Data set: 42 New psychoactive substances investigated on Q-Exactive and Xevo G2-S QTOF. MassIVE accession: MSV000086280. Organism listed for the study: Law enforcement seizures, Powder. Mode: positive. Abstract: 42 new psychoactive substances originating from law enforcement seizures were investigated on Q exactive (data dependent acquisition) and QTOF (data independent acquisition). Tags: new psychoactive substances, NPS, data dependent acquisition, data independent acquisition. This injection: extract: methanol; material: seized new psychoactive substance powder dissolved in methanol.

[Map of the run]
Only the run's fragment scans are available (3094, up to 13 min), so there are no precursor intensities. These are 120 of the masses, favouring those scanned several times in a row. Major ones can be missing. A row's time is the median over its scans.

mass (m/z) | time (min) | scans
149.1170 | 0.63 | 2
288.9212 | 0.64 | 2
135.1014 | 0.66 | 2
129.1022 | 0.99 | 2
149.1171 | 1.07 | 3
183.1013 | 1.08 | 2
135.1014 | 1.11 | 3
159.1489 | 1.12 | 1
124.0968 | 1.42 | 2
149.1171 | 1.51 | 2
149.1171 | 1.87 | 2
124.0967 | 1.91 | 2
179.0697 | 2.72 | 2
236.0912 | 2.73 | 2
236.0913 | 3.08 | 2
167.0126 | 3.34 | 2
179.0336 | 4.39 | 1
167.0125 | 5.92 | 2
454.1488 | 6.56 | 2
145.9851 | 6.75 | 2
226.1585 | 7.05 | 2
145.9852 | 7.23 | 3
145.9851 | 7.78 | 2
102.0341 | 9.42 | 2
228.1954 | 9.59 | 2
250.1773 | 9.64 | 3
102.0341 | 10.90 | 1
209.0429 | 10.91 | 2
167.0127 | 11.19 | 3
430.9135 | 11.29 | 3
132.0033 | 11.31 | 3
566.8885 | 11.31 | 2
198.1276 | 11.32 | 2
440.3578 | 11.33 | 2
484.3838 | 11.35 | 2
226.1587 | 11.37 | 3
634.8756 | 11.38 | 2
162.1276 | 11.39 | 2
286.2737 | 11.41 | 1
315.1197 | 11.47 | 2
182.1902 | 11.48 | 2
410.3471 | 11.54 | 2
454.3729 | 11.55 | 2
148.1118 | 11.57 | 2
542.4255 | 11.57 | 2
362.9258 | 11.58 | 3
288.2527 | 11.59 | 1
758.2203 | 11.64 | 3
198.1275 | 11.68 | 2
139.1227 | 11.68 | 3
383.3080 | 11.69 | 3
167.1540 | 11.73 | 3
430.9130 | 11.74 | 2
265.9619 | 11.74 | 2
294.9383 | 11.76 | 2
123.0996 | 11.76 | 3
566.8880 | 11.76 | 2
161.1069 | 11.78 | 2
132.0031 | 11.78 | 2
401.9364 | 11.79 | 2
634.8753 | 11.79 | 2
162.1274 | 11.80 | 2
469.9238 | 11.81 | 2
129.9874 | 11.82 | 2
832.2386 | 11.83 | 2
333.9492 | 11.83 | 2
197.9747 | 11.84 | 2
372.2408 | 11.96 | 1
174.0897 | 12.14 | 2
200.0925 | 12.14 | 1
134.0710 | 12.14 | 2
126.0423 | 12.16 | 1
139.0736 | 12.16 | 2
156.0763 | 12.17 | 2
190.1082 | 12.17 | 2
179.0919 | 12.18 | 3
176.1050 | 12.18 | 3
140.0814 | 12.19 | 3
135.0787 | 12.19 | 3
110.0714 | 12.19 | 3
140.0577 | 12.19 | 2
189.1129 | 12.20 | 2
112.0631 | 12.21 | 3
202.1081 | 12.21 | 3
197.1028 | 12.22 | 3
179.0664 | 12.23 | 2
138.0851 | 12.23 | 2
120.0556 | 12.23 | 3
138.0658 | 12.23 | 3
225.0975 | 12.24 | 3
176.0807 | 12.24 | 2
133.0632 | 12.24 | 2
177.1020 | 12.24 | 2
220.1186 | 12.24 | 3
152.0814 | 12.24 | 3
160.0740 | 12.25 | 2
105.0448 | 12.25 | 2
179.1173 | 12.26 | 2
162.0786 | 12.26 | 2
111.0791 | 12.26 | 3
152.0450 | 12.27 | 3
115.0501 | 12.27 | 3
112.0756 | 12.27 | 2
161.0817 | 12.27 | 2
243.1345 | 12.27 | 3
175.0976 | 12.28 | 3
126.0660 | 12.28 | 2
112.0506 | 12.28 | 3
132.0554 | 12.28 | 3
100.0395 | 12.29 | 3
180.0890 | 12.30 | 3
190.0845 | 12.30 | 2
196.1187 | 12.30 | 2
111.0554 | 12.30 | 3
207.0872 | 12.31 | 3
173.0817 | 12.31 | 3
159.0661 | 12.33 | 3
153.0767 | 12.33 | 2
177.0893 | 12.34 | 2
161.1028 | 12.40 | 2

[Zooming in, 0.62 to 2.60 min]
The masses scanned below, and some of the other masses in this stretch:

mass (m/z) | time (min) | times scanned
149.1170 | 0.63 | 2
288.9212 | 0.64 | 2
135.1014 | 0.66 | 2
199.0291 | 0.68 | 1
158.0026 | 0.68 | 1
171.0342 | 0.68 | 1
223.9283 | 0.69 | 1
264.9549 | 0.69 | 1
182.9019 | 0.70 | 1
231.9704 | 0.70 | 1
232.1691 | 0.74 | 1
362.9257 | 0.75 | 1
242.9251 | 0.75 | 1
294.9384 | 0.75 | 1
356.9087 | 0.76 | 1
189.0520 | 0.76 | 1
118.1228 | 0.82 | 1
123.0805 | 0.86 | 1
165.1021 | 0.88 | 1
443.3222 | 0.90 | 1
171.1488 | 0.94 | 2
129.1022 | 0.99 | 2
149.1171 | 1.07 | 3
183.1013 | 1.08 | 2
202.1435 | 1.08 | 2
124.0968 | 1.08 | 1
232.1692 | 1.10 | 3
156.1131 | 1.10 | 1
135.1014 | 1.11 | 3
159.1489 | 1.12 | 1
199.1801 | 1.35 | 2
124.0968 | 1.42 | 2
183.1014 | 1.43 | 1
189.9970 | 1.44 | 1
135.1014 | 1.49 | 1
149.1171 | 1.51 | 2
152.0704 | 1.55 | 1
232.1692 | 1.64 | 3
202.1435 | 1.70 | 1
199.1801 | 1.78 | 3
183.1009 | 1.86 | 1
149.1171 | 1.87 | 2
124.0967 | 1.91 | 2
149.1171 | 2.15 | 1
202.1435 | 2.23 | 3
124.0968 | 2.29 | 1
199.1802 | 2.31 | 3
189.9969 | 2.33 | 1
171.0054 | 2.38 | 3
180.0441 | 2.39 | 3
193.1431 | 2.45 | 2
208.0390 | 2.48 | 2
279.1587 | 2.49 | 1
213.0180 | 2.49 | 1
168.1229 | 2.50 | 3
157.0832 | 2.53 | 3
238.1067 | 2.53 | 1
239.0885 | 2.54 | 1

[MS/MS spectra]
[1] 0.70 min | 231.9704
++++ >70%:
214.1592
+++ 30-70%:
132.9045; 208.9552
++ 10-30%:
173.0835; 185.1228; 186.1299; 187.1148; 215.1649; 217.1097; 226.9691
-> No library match. Formula: undetermined.

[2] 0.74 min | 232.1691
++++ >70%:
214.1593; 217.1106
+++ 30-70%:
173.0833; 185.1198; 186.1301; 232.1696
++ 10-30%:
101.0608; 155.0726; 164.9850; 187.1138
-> Ion C15H22NO+, likely [M+H]+ of C15H21NO; structure open.
Possible structures for C15H21NO [M+H]+ (probability):
- Indanyl-N-ethylbuphedrone, CCNC(CC)C(=O)c1ccc2c(c1)CCC2: 46%
- none of these: 54%
Annotated peaks:
- 232.1696 = C15H22NO+ precursor
- 214.1593 = C15H20N+
- 187.1138 = C13H15O+
- 186.1301 = C13H16N+

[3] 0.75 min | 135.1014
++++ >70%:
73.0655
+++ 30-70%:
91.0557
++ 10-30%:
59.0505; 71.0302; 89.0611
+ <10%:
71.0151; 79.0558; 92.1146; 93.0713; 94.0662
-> Ion C6H15O3+, likely [M+H]+ of C6H14O3; structure open.
Possible structures for C6H14O3 [M+H]+ (probability):
- 2-(2-Ethoxyethoxy)ethanol, CCOCCOCCO: 34%
- Diglyme, COCCOCCOC: 6%
- none of these: 60%
Annotated peaks:
- 89.0611 = C4H9O2+
- 73.0655 = C4H9O+
- 59.0505 = C3H7O+

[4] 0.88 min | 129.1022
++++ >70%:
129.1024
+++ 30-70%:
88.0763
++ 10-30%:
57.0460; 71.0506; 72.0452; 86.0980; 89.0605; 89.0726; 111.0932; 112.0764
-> The ion is C6H13N2O+.
Annotated peaks:
- 129.1024 = C6H13N2O+ precursor
- 112.0764 = C6H10NO+
- 111.0932 = C6H11N2+
- 89.0726 = C3H9N2O+
- 88.0763 = C4H10NO+
- 86.0980 = C5H12N+
- 72.0452 = C3H6NO+
- 71.0506 = C4H7O+
- 57.0460 = C2H5N2+

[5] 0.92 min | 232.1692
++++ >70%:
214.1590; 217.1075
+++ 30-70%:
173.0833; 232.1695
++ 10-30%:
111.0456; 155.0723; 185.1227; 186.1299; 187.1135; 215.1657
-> Ion C15H22NO+, likely [M+H]+ of C15H21NO; structure open.

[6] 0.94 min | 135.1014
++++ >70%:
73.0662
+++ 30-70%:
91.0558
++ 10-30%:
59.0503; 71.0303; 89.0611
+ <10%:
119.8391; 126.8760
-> Ion C6H15O3+, likely [M+H]+ of C6H14O3; structure open. Likely class: Organooxygen compounds.
Possible structures for C6H14O3 [M+H]+ (probability):
- 2-(2-Ethoxyethoxy)ethanol, CCOCCOCCO: 34%
- Diglyme, COCCOCCOC: 6%
- none of these: 60%
Annotated peaks:
- 89.0611 = C4H9O2+
- 73.0662 = C4H9O+
- 59.0503 = C3H7O+

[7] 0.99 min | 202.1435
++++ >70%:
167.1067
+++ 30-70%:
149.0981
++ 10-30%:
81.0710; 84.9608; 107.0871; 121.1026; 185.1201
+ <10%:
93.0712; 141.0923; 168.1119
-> Ion C10H20NO3+, likely [M+NH4]+ of C10H16O3; structure open. Likely class: Lactones.
Possible structures for C10H16O3 [M+NH4]+ (probability):
- CC(=O)CCCCC1CCC(=O)O1 (in silico): 17%
- CC(=O)CCC1CC(=O)OC1(C)C: 3%
- 6,6-dimethyl-5-(2-oxopropyl)oxan-2-one, CC(=O)CC1CCC(=O)OC1(C)C: 3%
- none of these: 77%
Annotated peaks:
- 167.1067 = C10H15O2+
- 149.0981 = C10H13O+
- 141.0923 = C8H13O2+
- 121.1026 = C9H13+
- 107.0871 = C8H11+
- 93.0712 = C7H9+
- 81.0710 = C6H9+

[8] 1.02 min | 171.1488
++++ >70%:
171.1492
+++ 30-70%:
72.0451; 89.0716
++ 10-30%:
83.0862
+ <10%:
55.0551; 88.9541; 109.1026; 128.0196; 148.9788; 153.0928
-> Ion C9H19N2O+, likely [M+H]+ of C9H18N2O; structure open.
Possible structures for C9H18N2O [M+H]+ (probability):
- 3-Cyclohexyl-1,1-dimethylurea, CN(C)C(=O)NC1CCCCC1: 49%
- none of these: 51%
Annotated peaks:
- 171.1492 = C9H19N2O+ precursor
- 109.1026 = C8H13+
- 89.0716 = C3H9N2O+
- 83.0862 = C6H11+
- 72.0451 = C3H6NO+
- 55.0551 = C4H7+

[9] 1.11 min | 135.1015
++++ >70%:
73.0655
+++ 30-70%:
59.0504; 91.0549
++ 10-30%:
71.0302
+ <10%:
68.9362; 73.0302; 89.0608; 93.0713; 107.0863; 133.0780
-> Ion C6H15O3+, likely [M+H]+ of C6H14O3; structure open. Likely class: Organooxygen compounds.
Possible structures for C6H14O3 [M+H]+ (probability):
- 2-(2-Ethoxyethoxy)ethanol, CCOCCOCCO: 34%
- Diglyme, COCCOCCOC: 6%
- none of these: 60%
Annotated peaks:
- 89.0608 = C4H9O2+
- 73.0655 = C4H9O+
- 73.0302 = C3H5O2+
- 59.0504 = C3H7O+

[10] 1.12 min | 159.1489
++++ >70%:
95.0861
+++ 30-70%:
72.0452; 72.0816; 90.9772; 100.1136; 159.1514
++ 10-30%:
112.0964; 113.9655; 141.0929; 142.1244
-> Ion C8H19N2O+, likely [M+H]+ of C8H18N2O; structure open.
Annotated peaks:
- 159.1514 = C8H19N2O+ precursor
- 142.1244 = C8H16NO+
- 100.1136 = C6H14N+
- 95.0861 = C7H11+
- 72.0816 = C4H10N+
- 72.0452 = C3H6NO+

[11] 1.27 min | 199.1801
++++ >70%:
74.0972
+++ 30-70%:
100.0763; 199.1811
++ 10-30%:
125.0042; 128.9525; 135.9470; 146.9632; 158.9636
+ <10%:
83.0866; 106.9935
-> Ion C11H23N2O+, likely [M+H]+ of C11H22N2O; structure open. Likely class: Organic carbonic acids and derivatives.
Possible structures for C11H22N2O [M+H]+ (probability):
- 3-cyclohexyl-1,1-diethylurea, CCN(CC)C(=O)NC1CCCCC1: 45%
- none of these: 55%
Annotated peaks:
- 199.1811 = C11H23N2O+ precursor
- 100.0763 = C5H10NO+
- 83.0866 = C6H11+
- 74.0972 = C4H12N+

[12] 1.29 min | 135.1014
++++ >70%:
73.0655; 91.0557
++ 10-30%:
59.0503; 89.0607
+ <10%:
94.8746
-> Ion C6H15O3+, likely [M+H]+ of C6H14O3; structure open. Likely class: Organooxygen compounds.
Possible structures for C6H14O3 [M+H]+ (probability):
- 2-(2-Ethoxyethoxy)ethanol, CCOCCOCCO: 34%
- Diglyme, COCCOCCOC: 6%
- none of these: 60%
Annotated peaks:
- 89.0607 = C4H9O2+
- 73.0655 = C4H9O+
- 59.0503 = C3H7O+

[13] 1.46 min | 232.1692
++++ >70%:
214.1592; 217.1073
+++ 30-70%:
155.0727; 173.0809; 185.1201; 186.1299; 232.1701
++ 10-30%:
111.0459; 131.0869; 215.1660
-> Ion C15H22NO+, likely [M+H]+ of C15H21NO; structure open.
Possible structures for C15H21NO [M+H]+ (probability):
- Indanyl-N-ethylbuphedrone, CCNC(CC)C(=O)c1ccc2c(c1)CCC2: 46%
- none of these: 54%
Annotated peaks:
- 232.1701 = C15H22NO+ precursor
- 214.1592 = C15H20N+
- 186.1299 = C13H16N+
- 131.0869 = C10H11+

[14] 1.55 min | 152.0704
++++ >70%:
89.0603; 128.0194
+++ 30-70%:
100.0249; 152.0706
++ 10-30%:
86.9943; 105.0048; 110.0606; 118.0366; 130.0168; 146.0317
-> Ion C8H10NO2+, likely [M+H]+ of C8H9NO2; structure open. Some main peaks are unassigned, so the spectrum may be mixed.

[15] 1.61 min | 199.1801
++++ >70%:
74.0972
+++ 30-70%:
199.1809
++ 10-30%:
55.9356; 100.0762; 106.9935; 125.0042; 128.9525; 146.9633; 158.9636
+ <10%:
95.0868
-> Ion C11H23N2O+, likely [M+H]+ of C11H22N2O; structure open.
Possible structures for C11H22N2O [M+H]+ (probability):
- 3-cyclohexyl-1,1-diethylurea, CCN(CC)C(=O)NC1CCCCC1: 45%
- none of these: 55%
Annotated peaks:
- 199.1809 = C11H23N2O+ precursor
- 100.0762 = C5H10NO+
- 95.0868 = C7H11+
- 74.0972 = C4H12N+

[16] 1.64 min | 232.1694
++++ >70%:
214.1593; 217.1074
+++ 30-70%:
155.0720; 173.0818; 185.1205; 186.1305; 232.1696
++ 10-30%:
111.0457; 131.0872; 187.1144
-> Ion C15H22NO+, likely [M+H]+ of C15H21NO; structure open. Some main peaks are unassigned, so the spectrum may be mixed.

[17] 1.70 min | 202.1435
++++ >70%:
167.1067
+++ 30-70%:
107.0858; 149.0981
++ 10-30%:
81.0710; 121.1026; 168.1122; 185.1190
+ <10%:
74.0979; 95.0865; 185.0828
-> Ion C10H20NO3+, likely [M+NH4]+ of C10H16O3; structure open. Likely class: Lactones.
Possible structures for C10H16O3 [M+NH4]+ (probability):
- CC(=O)CCCCC1CCC(=O)O1 (in silico): 17%
- CC(=O)CCC1CC(=O)OC1(C)C: 3%
- 6,6-dimethyl-5-(2-oxopropyl)oxan-2-one, CC(=O)CC1CCC(=O)OC1(C)C: 3%
- none of these: 77%
Annotated peaks:
- 185.1190 = C10H17O3+
- 167.1067 = C10H15O2+
- 149.0981 = C10H13O+
- 121.1026 = C9H13+
- 107.0858 = C8H11+
- 95.0865 = C7H11+
- 81.0710 = C6H9+

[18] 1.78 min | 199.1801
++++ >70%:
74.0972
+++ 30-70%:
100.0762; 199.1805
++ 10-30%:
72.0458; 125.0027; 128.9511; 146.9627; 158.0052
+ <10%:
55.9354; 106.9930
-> Ion C11H23N2O+, likely [M+H]+ of C11H22N2O; structure open. Likely class: Organic carbonic acids and derivatives.
Possible structures for C11H22N2O [M+H]+ (probability):
- 3-cyclohexyl-1,1-diethylurea, CCN(CC)C(=O)NC1CCCCC1: 45%
- none of these: 55%
Annotated peaks:
- 199.1805 = C11H23N2O+ precursor
- 100.0762 = C5H10NO+
- 74.0972 = C4H12N+
- 72.0458 = C3H6NO+

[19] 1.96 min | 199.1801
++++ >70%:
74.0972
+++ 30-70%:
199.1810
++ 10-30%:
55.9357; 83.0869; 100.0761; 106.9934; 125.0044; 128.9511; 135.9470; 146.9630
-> Ion C11H23N2O+, likely [M+H]+ of C11H22N2O; structure open.
Possible structures for C11H22N2O [M+H]+ (probability):
- 3-cyclohexyl-1,1-diethylurea, CCN(CC)C(=O)NC1CCCCC1: 45%
- none of these: 55%
Annotated peaks:
- 199.1810 = C11H23N2O+ precursor
- 100.0761 = C5H10NO+
- 83.0869 = C6H11+
- 74.0972 = C4H12N+

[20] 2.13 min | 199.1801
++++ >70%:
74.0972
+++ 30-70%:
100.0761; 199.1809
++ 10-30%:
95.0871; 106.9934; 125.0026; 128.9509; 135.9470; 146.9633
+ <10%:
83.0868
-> Ion C11H23N2O+, likely [M+H]+ of C11H22N2O; structure open. Likely class: Organic carbonic acids and derivatives.
Possible structures for C11H22N2O [M+H]+ (probability):
- 3-cyclohexyl-1,1-diethylurea, CCN(CC)C(=O)NC1CCCCC1: 45%
- none of these: 55%
Annotated peaks:
- 199.1809 = C11H23N2O+ precursor
- 100.0761 = C5H10NO+
- 95.0871 = C7H11+
- 83.0868 = C6H11+
- 74.0972 = C4H12N+

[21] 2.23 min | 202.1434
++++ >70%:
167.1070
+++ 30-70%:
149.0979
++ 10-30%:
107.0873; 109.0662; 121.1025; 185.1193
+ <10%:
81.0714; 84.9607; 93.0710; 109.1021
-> The ion is C10H20NO3+. Likely class: Lactones.
Annotated peaks:
- 185.1193 = C10H17O3+
- 167.1070 = C10H15O2+
- 149.0979 = C10H13O+
- 121.1025 = C9H13+
- 109.1021 = C8H13+
- 109.0662 = C7H9O+
- 107.0873 = C8H11+
- 93.0710 = C7H9+
- 81.0714 = C6H9+

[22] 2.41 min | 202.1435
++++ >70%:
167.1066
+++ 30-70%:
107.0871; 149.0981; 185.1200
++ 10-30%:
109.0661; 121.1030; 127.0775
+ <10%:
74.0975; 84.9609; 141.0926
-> Ion C10H20NO3+, likely [M+NH4]+ of C10H16O3; structure open. Likely class: Lactones.
Possible structures for C10H16O3 [M+NH4]+ (probability):
- CC(=O)CCCCC1CCC(=O)O1 (in silico): 17%
- CC(=O)CCC1CC(=O)OC1(C)C: 3%
- 6,6-dimethyl-5-(2-oxopropyl)oxan-2-one, CC(=O)CC1CCC(=O)OC1(C)C: 3%
- none of these: 77%
Annotated peaks:
- 167.1066 = C10H15O2+
- 149.0981 = C10H13O+
- 141.0926 = C8H13O2+
- 121.1030 = C9H13+
- 109.0661 = C7H9O+
- 107.0871 = C8H11+

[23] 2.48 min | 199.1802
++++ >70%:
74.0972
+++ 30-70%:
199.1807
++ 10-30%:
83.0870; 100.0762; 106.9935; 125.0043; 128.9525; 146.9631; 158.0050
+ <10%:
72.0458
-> Ion C11H23N2O+, likely [M+H]+ of C11H22N2O; structure open. Likely class: Organic carbonic acids and derivatives.
Possible structures for C11H22N2O [M+H]+ (probability):
- 3-cyclohexyl-1,1-diethylurea, CCN(CC)C(=O)NC1CCCCC1: 36%
- none of these: 64%
Annotated peaks:
- 199.1807 = C11H23N2O+ precursor
- 100.0762 = C5H10NO+
- 83.0870 = C6H11+
- 74.0972 = C4H12N+
- 72.0458 = C3H6NO+

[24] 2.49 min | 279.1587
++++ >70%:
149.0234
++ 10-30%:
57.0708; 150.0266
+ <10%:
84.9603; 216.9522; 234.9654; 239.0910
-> Ion C16H23O4+, likely [M+H]+ of C16H22O4; structure open. Likely class: Benzene and substituted derivatives.
Annotated peaks:
- 149.0234 = C8H5O3+
- 57.0708 = C4H9+

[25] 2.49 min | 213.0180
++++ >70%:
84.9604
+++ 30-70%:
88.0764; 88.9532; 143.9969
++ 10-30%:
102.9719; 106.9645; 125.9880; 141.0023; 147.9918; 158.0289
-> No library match. Formula: undetermined.

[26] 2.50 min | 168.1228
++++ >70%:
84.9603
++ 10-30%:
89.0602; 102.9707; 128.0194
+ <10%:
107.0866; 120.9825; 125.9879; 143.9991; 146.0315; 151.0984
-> The ion is C6H18NO4+. Some main peaks are unassigned, so the spectrum may be mixed.

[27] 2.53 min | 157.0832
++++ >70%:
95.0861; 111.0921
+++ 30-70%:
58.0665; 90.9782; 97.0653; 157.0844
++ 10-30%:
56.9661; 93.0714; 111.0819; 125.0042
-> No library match. Formula: undetermined. Fragments with one fitting formula: 111.0921 C6H11N2+.

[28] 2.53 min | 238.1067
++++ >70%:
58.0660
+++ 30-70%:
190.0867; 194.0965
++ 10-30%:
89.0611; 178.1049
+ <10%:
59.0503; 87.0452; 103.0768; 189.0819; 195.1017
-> Best ion formula, uncertain: C12H16NO4+. Another ion of the same compound would help confirm this.
Annotated peaks:
- 190.0867 = C11H12NO2+
- 103.0768 = C5H11O2+
- 89.0611 = C4H9O2+
- 87.0452 = C4H7O2+
- 59.0503 = C3H7O+
- 58.0660 = C3H8N+

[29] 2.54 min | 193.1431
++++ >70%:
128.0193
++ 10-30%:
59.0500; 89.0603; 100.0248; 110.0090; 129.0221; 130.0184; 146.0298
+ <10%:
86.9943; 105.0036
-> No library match. Formula: undetermined. Fragments with one fitting formula: 89.0603 C4H9O2+, 59.0500 C3H7O+.

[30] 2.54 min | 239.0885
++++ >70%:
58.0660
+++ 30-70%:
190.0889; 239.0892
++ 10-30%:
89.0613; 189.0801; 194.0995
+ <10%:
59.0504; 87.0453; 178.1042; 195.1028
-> The ion is C10H16NaO5+. Another ion of the same compound would help confirm this. Some main peaks are unassigned, so the spectrum may be mixed.

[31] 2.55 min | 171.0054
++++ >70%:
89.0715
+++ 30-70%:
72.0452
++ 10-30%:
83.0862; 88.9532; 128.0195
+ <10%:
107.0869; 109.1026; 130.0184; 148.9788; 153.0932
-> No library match. Formula: undetermined.

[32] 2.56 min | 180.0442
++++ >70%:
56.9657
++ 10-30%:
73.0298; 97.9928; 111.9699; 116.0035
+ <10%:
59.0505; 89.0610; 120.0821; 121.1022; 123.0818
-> Probably not a sample metabolite as such: calcium adduct ion, CaC6H10N3O+.

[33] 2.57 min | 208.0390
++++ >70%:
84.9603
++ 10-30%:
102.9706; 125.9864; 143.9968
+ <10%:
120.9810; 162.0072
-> Probably not a sample metabolite as such: calcium adduct ion, CaC7H10N3O2+.

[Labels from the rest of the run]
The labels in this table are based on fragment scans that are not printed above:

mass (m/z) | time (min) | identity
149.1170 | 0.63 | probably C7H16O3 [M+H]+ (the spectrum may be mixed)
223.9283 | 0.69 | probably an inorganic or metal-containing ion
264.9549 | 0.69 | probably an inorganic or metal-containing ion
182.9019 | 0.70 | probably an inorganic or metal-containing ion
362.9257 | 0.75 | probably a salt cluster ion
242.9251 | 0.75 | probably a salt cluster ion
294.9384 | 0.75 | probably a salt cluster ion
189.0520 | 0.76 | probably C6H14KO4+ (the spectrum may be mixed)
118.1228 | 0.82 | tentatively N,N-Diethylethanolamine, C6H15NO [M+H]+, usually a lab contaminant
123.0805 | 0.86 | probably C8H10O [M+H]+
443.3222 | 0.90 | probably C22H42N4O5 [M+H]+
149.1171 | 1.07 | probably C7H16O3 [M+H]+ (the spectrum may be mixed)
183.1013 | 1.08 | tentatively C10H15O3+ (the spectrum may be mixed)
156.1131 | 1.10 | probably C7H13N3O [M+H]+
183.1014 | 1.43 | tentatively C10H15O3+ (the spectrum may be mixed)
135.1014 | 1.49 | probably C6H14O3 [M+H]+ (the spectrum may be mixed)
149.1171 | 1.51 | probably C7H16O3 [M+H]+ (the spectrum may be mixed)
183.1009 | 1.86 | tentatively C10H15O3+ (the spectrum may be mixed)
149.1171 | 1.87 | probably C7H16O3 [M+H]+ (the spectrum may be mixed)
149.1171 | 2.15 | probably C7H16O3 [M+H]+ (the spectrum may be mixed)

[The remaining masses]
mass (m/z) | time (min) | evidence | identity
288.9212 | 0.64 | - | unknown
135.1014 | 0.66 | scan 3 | probably C6H14O3 [M+H]+
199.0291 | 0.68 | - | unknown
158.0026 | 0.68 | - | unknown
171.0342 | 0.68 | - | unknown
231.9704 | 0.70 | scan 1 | unknown
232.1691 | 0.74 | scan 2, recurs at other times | probably C15H21NO [M+H]+ (perhaps background, or a peak's tail)
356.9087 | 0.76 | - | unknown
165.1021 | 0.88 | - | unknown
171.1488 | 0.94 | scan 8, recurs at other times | probably C9H18N2O [M+H]+ (perhaps background, or a peak's tail)
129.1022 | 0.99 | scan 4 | C6H13N2O+
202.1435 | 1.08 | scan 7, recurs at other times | probably C10H16O3 [M+NH4]+ (perhaps background, or a peak's tail)
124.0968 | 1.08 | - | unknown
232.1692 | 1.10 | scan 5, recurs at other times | probably C15H21NO [M+H]+ (perhaps background, or a peak's tail)
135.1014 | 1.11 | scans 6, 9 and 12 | probably C6H14O3 [M+H]+
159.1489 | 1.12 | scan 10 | probably C8H18N2O [M+H]+
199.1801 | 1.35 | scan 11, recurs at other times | probably C11H22N2O [M+H]+ (perhaps background, or a peak's tail)
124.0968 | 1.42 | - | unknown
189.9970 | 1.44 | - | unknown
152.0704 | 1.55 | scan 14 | probably C8H9NO2 [M+H]+ (the spectrum may be mixed)
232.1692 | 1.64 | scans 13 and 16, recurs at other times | probably C15H21NO [M+H]+ (perhaps background, or a peak's tail)
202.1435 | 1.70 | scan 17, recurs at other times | probably C10H16O3 [M+NH4]+ (perhaps background, or a peak's tail)
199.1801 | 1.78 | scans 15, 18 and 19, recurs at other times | probably C11H22N2O [M+H]+ (perhaps background, or a peak's tail)
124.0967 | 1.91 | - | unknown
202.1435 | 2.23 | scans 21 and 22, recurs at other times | probably C10H16O3 [M+NH4]+ (perhaps background, or a peak's tail)
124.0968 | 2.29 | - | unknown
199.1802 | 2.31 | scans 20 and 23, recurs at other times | probably C11H22N2O [M+H]+ (perhaps background, or a peak's tail)
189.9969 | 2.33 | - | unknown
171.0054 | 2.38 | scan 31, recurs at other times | unknown (perhaps background, or a peak's tail)
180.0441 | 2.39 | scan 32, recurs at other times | probably a calcium adduct ion (perhaps background, or a peak's tail)
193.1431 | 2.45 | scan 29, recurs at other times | unknown (perhaps background, or a peak's tail)
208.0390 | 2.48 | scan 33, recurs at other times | probably a calcium adduct ion (perhaps background, or a peak's tail)
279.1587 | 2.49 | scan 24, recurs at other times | probably C16H22O4 [M+H]+ (perhaps background, or a peak's tail)
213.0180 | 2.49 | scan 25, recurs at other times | unknown (perhaps background, or a peak's tail)
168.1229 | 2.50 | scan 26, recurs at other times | probably C6H18NO4+ (the spectrum may be mixed) (perhaps background, or a peak's tail)
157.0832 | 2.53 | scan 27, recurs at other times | unknown (perhaps background, or a peak's tail)
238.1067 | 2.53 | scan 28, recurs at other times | tentatively C12H16NO4+ (perhaps background, or a peak's tail)
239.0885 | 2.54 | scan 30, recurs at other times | probably C10H16NaO5+ (the spectrum may be mixed) (perhaps background, or a peak's tail)